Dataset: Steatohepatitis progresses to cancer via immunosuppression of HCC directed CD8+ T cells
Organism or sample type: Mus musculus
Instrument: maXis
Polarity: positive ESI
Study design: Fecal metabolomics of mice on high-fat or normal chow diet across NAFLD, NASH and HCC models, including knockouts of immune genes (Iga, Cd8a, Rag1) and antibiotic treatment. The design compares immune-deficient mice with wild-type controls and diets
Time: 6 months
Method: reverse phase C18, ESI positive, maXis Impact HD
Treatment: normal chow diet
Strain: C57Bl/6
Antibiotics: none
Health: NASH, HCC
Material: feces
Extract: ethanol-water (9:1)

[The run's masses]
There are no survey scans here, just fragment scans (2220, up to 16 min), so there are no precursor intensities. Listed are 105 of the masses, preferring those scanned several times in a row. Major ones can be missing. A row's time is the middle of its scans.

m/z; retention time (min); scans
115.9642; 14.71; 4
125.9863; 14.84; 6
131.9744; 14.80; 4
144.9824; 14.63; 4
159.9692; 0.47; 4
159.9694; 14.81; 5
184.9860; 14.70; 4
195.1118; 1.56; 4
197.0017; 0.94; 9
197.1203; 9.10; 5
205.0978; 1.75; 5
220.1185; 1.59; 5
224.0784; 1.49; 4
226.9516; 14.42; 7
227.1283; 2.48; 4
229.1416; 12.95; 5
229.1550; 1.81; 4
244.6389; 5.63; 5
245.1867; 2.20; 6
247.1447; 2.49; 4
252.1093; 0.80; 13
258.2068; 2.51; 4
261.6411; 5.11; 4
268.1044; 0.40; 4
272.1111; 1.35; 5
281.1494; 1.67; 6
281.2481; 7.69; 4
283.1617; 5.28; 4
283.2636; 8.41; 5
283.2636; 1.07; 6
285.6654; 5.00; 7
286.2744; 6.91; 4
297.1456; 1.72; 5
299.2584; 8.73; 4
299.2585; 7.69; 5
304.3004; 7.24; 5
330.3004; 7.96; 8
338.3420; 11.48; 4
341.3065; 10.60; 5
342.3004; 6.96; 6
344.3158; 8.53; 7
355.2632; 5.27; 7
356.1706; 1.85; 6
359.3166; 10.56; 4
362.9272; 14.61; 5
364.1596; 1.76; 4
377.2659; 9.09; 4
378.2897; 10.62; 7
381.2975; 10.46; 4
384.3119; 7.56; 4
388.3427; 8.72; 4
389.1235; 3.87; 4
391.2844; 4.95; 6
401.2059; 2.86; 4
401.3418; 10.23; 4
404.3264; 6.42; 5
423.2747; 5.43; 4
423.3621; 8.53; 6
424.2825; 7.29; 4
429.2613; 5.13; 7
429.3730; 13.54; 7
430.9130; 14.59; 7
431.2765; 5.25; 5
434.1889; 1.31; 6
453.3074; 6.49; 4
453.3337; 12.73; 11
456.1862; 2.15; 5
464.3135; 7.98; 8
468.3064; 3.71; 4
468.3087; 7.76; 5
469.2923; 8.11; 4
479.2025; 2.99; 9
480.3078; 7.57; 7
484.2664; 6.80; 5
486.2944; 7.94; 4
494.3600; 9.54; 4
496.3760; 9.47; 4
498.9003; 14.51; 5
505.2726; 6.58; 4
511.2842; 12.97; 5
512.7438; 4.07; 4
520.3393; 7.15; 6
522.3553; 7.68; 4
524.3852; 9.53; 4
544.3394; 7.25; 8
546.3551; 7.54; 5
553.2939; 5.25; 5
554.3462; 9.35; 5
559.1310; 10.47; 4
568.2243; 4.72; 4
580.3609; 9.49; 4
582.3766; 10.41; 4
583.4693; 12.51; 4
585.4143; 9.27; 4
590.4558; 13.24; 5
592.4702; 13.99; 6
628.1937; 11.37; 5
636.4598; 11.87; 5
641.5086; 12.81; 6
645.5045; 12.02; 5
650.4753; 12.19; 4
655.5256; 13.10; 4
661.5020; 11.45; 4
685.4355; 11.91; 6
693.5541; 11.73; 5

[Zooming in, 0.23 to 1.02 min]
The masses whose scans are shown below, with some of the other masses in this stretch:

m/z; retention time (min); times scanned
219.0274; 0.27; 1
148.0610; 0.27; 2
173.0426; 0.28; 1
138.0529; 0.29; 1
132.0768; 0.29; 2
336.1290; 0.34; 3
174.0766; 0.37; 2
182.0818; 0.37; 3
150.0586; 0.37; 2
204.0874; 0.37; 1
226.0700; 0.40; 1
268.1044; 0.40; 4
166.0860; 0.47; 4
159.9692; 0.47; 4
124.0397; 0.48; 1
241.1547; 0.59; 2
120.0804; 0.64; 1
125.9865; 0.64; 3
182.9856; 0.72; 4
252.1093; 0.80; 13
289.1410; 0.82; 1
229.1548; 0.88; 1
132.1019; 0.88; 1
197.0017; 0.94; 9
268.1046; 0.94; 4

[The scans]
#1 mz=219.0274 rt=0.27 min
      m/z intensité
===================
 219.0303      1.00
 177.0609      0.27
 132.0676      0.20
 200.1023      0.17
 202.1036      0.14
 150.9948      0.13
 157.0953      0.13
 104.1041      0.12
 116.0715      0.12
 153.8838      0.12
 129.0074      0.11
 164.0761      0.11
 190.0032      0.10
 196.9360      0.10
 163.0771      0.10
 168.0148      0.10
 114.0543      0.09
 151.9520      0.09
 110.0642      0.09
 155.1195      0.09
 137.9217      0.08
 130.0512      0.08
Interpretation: Reads as inorganic or metal-containing ion. This scan alone may not settle the call. Estimated probability 0.73.

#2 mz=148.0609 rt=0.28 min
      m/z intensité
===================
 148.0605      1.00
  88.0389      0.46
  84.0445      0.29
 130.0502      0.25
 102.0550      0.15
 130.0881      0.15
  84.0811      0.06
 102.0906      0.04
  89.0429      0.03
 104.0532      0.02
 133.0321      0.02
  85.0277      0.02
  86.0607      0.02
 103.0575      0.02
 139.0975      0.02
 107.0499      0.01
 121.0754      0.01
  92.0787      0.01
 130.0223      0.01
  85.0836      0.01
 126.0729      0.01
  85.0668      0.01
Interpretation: Ion C5H10NO4+, likely [M+H]+ of C5H9NO4; structure open. Estimated probability 0.95. Class: Carboxylic acids and derivatives.
Chance of each structure for C5H9NO4 [M+H]+:
- glutamic acid, NC(CCC(=O)O)C(=O)O: 49%
- CC(N)(CC(=O)O)C(=O)O: 8%
- 3-Aminopentanedioic acid, NC(CC(=O)O)CC(=O)O: 7%
- N-methyl-d-aspartic acid, CNC(CC(=O)O)C(=O)O: 3%
- something else: 33%

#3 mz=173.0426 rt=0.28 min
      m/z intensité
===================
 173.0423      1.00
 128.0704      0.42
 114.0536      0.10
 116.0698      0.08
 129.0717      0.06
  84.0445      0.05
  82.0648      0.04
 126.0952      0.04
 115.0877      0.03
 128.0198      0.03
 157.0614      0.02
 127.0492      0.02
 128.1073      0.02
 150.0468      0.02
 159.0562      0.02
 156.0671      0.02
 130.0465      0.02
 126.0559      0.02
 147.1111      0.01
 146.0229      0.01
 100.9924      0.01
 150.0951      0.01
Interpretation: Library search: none. No confident formula.

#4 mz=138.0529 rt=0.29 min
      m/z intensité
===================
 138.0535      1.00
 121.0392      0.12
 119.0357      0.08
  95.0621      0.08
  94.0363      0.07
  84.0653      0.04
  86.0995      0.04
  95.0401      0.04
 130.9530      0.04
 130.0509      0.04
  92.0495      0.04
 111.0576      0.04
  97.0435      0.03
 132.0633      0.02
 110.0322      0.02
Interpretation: Ion formula probably C5H9NNaO2+. May be an in-source fragment.

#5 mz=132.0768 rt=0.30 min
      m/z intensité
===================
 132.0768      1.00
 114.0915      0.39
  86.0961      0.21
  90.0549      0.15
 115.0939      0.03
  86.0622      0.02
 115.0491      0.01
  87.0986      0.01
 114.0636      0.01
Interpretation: Composition C4H10N3O2+; not identified further.

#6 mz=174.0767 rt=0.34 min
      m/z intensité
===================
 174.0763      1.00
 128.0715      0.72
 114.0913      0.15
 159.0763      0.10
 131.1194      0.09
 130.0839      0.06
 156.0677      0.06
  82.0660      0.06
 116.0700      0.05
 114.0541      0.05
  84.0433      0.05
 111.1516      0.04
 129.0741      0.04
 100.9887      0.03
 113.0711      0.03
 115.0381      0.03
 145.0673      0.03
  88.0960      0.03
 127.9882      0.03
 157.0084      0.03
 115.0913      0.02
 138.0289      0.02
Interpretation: Ion C7H12NO4+, likely [M+H]+ of C7H11NO4; structure open. Estimated probability 0.82. Class: Carboxylic acids and derivatives.
Chance of each structure for C7H11NO4 [M+H]+:
- ACPD, NC1(C(=O)O)CCC(C(=O)O)C1: 22%
- something else: 78%

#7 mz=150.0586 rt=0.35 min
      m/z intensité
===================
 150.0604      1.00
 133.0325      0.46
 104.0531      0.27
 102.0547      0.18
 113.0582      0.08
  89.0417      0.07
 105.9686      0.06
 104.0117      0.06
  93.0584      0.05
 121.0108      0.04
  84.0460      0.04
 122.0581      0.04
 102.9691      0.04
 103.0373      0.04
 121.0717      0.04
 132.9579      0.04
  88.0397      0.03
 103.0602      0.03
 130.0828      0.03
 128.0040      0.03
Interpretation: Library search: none. Ranked ion formulas (unconfirmed): C5H12NO2S+ 0.80. If right, neutral C5H11NO2S, [M+H]+. Neutral losses: NH3 to 133.0325, CH2O2 to 104.0531, CH4S to 102.0547. By mass alone: 102.0547 C4H8NO2+, 88.0397 C3H6NO2+.

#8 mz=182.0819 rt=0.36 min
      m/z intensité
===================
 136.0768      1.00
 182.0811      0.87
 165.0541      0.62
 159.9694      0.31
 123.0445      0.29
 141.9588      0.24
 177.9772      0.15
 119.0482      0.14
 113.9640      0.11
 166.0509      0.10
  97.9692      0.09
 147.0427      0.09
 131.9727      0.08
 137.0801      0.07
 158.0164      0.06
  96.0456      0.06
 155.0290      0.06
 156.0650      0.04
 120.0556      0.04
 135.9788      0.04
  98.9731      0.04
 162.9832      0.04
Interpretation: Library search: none. No confident formula. Neutral losses: NH3 to 165.0541, CH2O2 to 136.0768.

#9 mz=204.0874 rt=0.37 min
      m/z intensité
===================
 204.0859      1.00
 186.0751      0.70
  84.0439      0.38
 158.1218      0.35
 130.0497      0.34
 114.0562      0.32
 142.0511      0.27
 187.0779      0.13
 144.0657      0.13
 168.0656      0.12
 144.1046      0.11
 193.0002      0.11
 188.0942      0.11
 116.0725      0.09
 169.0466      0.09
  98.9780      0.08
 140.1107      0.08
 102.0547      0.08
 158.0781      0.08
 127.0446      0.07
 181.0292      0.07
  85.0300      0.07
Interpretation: Composition C8H14NO5+; not identified further. Estimated probability 0.98.

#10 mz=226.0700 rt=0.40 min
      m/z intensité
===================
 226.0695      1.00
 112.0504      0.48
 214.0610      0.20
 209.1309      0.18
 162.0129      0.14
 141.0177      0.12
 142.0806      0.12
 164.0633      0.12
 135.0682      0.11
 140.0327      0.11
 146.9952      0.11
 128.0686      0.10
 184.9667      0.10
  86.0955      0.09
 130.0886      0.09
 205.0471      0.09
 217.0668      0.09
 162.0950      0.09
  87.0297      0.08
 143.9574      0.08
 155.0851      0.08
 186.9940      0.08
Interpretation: Composition C8H13NNaO5+; not identified further. This ion alone may not settle the call.

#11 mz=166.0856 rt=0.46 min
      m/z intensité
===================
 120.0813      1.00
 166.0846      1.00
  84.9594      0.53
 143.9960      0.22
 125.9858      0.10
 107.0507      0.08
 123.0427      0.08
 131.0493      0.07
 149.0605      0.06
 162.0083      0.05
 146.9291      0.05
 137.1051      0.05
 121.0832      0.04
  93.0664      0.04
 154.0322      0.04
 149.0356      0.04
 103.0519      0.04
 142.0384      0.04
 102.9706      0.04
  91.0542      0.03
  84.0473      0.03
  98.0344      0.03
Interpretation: Fragment formulas: 120.0813 C8H10N+, 107.0507 C7H7O+. [M+H]+ of C9H11NO2; best candidate, uncertain: Phenylalanine, NC(Cc1ccccc1)C(=O)O. Estimated probability 0.61.
Chance of each structure for C9H11NO2 [M+H]+:
- Phenylalanine, NC(Cc1ccccc1)C(=O)O: 61%
- something else: 39%

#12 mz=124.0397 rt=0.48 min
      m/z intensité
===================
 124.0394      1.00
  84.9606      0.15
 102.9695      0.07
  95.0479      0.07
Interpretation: Ion formula probably C6H6NO2+.

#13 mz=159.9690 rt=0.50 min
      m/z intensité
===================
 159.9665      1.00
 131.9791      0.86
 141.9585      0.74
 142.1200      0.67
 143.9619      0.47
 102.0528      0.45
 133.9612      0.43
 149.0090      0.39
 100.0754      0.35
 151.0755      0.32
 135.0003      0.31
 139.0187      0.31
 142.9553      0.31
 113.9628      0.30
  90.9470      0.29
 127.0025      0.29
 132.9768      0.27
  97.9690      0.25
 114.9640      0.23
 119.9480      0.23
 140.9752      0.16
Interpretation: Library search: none. No confident formula. Neutral losses: H2O to 141.9585, CH2O2 to 113.9628.

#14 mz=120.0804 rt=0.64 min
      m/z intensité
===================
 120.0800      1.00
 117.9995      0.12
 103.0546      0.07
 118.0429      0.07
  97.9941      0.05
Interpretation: Ion formula probably C8H10N+.

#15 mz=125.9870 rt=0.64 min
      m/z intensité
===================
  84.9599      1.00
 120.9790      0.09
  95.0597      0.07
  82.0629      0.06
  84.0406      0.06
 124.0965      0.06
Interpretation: Probably not a sample metabolite as such: calcium adduct ion, CaC3H4NO2+. Estimated probability 0.65.

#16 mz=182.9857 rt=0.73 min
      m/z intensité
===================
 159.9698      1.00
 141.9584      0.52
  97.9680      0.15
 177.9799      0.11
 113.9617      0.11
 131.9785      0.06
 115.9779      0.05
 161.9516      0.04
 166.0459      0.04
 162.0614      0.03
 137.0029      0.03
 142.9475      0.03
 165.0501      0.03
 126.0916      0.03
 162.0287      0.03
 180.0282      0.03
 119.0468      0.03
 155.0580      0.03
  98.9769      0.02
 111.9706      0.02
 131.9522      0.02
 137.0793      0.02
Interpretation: Reads as inorganic or metal-containing ion. Estimated probability 0.80.

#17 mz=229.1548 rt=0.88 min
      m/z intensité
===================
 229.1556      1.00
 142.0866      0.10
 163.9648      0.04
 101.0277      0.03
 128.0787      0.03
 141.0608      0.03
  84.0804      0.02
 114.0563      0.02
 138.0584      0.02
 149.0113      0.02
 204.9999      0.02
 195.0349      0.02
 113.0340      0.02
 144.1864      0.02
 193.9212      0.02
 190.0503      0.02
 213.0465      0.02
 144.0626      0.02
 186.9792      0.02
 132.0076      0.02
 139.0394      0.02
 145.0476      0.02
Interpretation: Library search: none. No confident formula. By mass alone: 114.0563 C5H8NO2+, 84.0804 C5H10N+. Often a marker: 84.0804 (lysine or pipecolate immonium); isomers are possible.

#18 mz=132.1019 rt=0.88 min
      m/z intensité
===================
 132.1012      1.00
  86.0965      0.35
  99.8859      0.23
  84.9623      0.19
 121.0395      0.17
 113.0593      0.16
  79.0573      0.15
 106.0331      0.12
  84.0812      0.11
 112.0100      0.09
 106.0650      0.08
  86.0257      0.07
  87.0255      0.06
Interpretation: Fragments: 86.0965 C5H12N+, 84.0812 C5H10N+. Ion C6H14NO2+, likely [M+H]+ of C6H13NO2; structure open.

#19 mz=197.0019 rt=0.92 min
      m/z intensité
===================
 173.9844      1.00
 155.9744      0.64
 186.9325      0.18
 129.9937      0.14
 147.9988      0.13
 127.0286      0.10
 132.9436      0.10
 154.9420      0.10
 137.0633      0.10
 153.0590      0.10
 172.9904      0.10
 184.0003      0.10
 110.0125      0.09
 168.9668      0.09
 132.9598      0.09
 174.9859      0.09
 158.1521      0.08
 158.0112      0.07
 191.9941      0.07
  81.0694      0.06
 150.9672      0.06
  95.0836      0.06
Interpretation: Reads as inorganic or metal-containing ion. This scan alone may not settle the call. Estimated probability 0.78.

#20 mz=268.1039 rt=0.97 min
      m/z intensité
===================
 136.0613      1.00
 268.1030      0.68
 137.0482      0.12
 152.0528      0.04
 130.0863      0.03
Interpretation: [M+H]+ of C10H13N5O4; best candidate, uncertain: Adenosine, Nc1ncnc2c1ncn2C1OC(CO)C(O)C1O. Estimated probability 0.70. Class: Purine nucleosides.
Chance of each structure for C10H13N5O4 [M+H]+:
- Adenosine, Nc1ncnc2c1ncn2C1OC(CO)C(O)C1O: 70%
- something else: 30%

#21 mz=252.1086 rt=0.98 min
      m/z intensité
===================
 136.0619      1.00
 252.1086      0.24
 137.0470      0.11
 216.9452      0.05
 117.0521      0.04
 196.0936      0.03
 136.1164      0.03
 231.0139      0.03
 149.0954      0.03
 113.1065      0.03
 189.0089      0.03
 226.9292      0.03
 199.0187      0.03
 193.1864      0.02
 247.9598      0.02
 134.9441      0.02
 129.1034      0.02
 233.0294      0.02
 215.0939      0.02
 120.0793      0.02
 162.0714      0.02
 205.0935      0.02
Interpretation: [M+H]+ of C10H13N5O3; best candidate, uncertain: Deoxyadenosine, Nc1ncnc2c1ncn2C1CC(O)C(CO)O1. Estimated probability 0.57.
Chance of each structure for C10H13N5O3 [M+H]+:
- Deoxyadenosine, Nc1ncnc2c1ncn2C1CC(O)C(CO)O1: 57%
- 5'-deoxyadenosine, CC1OC(n2cnc3c(N)ncnc32)C(O)C1O: 4%
- cordycepin, Nc1ncnc2c1ncn2C1OC(CO)CC1O: 4%
- something else: 35%

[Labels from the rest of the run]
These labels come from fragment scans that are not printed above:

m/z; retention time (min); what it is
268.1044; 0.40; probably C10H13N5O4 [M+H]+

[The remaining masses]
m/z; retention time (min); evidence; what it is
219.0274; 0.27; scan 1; probably an inorganic or metal-containing ion
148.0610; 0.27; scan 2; probably C5H9NO4 [M+H]+
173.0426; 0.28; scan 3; not assigned
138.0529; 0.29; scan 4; tentatively C5H9NNaO2+
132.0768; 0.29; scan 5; probably C4H10N3O2+
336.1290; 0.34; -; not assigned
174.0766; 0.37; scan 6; probably C7H11NO4 [M+H]+
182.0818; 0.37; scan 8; not assigned
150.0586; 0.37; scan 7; not assigned
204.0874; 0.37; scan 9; C8H14NO5+
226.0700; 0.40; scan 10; probably C8H13NNaO5+
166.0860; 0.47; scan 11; tentatively Phenylalanine, C9H11NO2 [M+H]+
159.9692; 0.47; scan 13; not assigned
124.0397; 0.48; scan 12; tentatively C6H6NO2+
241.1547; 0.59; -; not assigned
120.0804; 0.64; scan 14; tentatively C8H10N+
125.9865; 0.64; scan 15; probably a calcium adduct ion
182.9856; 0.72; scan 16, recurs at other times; probably an inorganic or metal-containing ion (perhaps background, or a peak's tail)
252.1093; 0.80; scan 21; tentatively Deoxyadenosine, C10H13N5O3 [M+H]+
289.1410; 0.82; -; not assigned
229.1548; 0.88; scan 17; not assigned
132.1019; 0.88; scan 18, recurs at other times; probably C6H13NO2 [M+H]+ (perhaps background, or a peak's tail)
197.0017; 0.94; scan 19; probably an inorganic or metal-containing ion
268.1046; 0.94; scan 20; tentatively Adenosine, C10H13N5O4 [M+H]+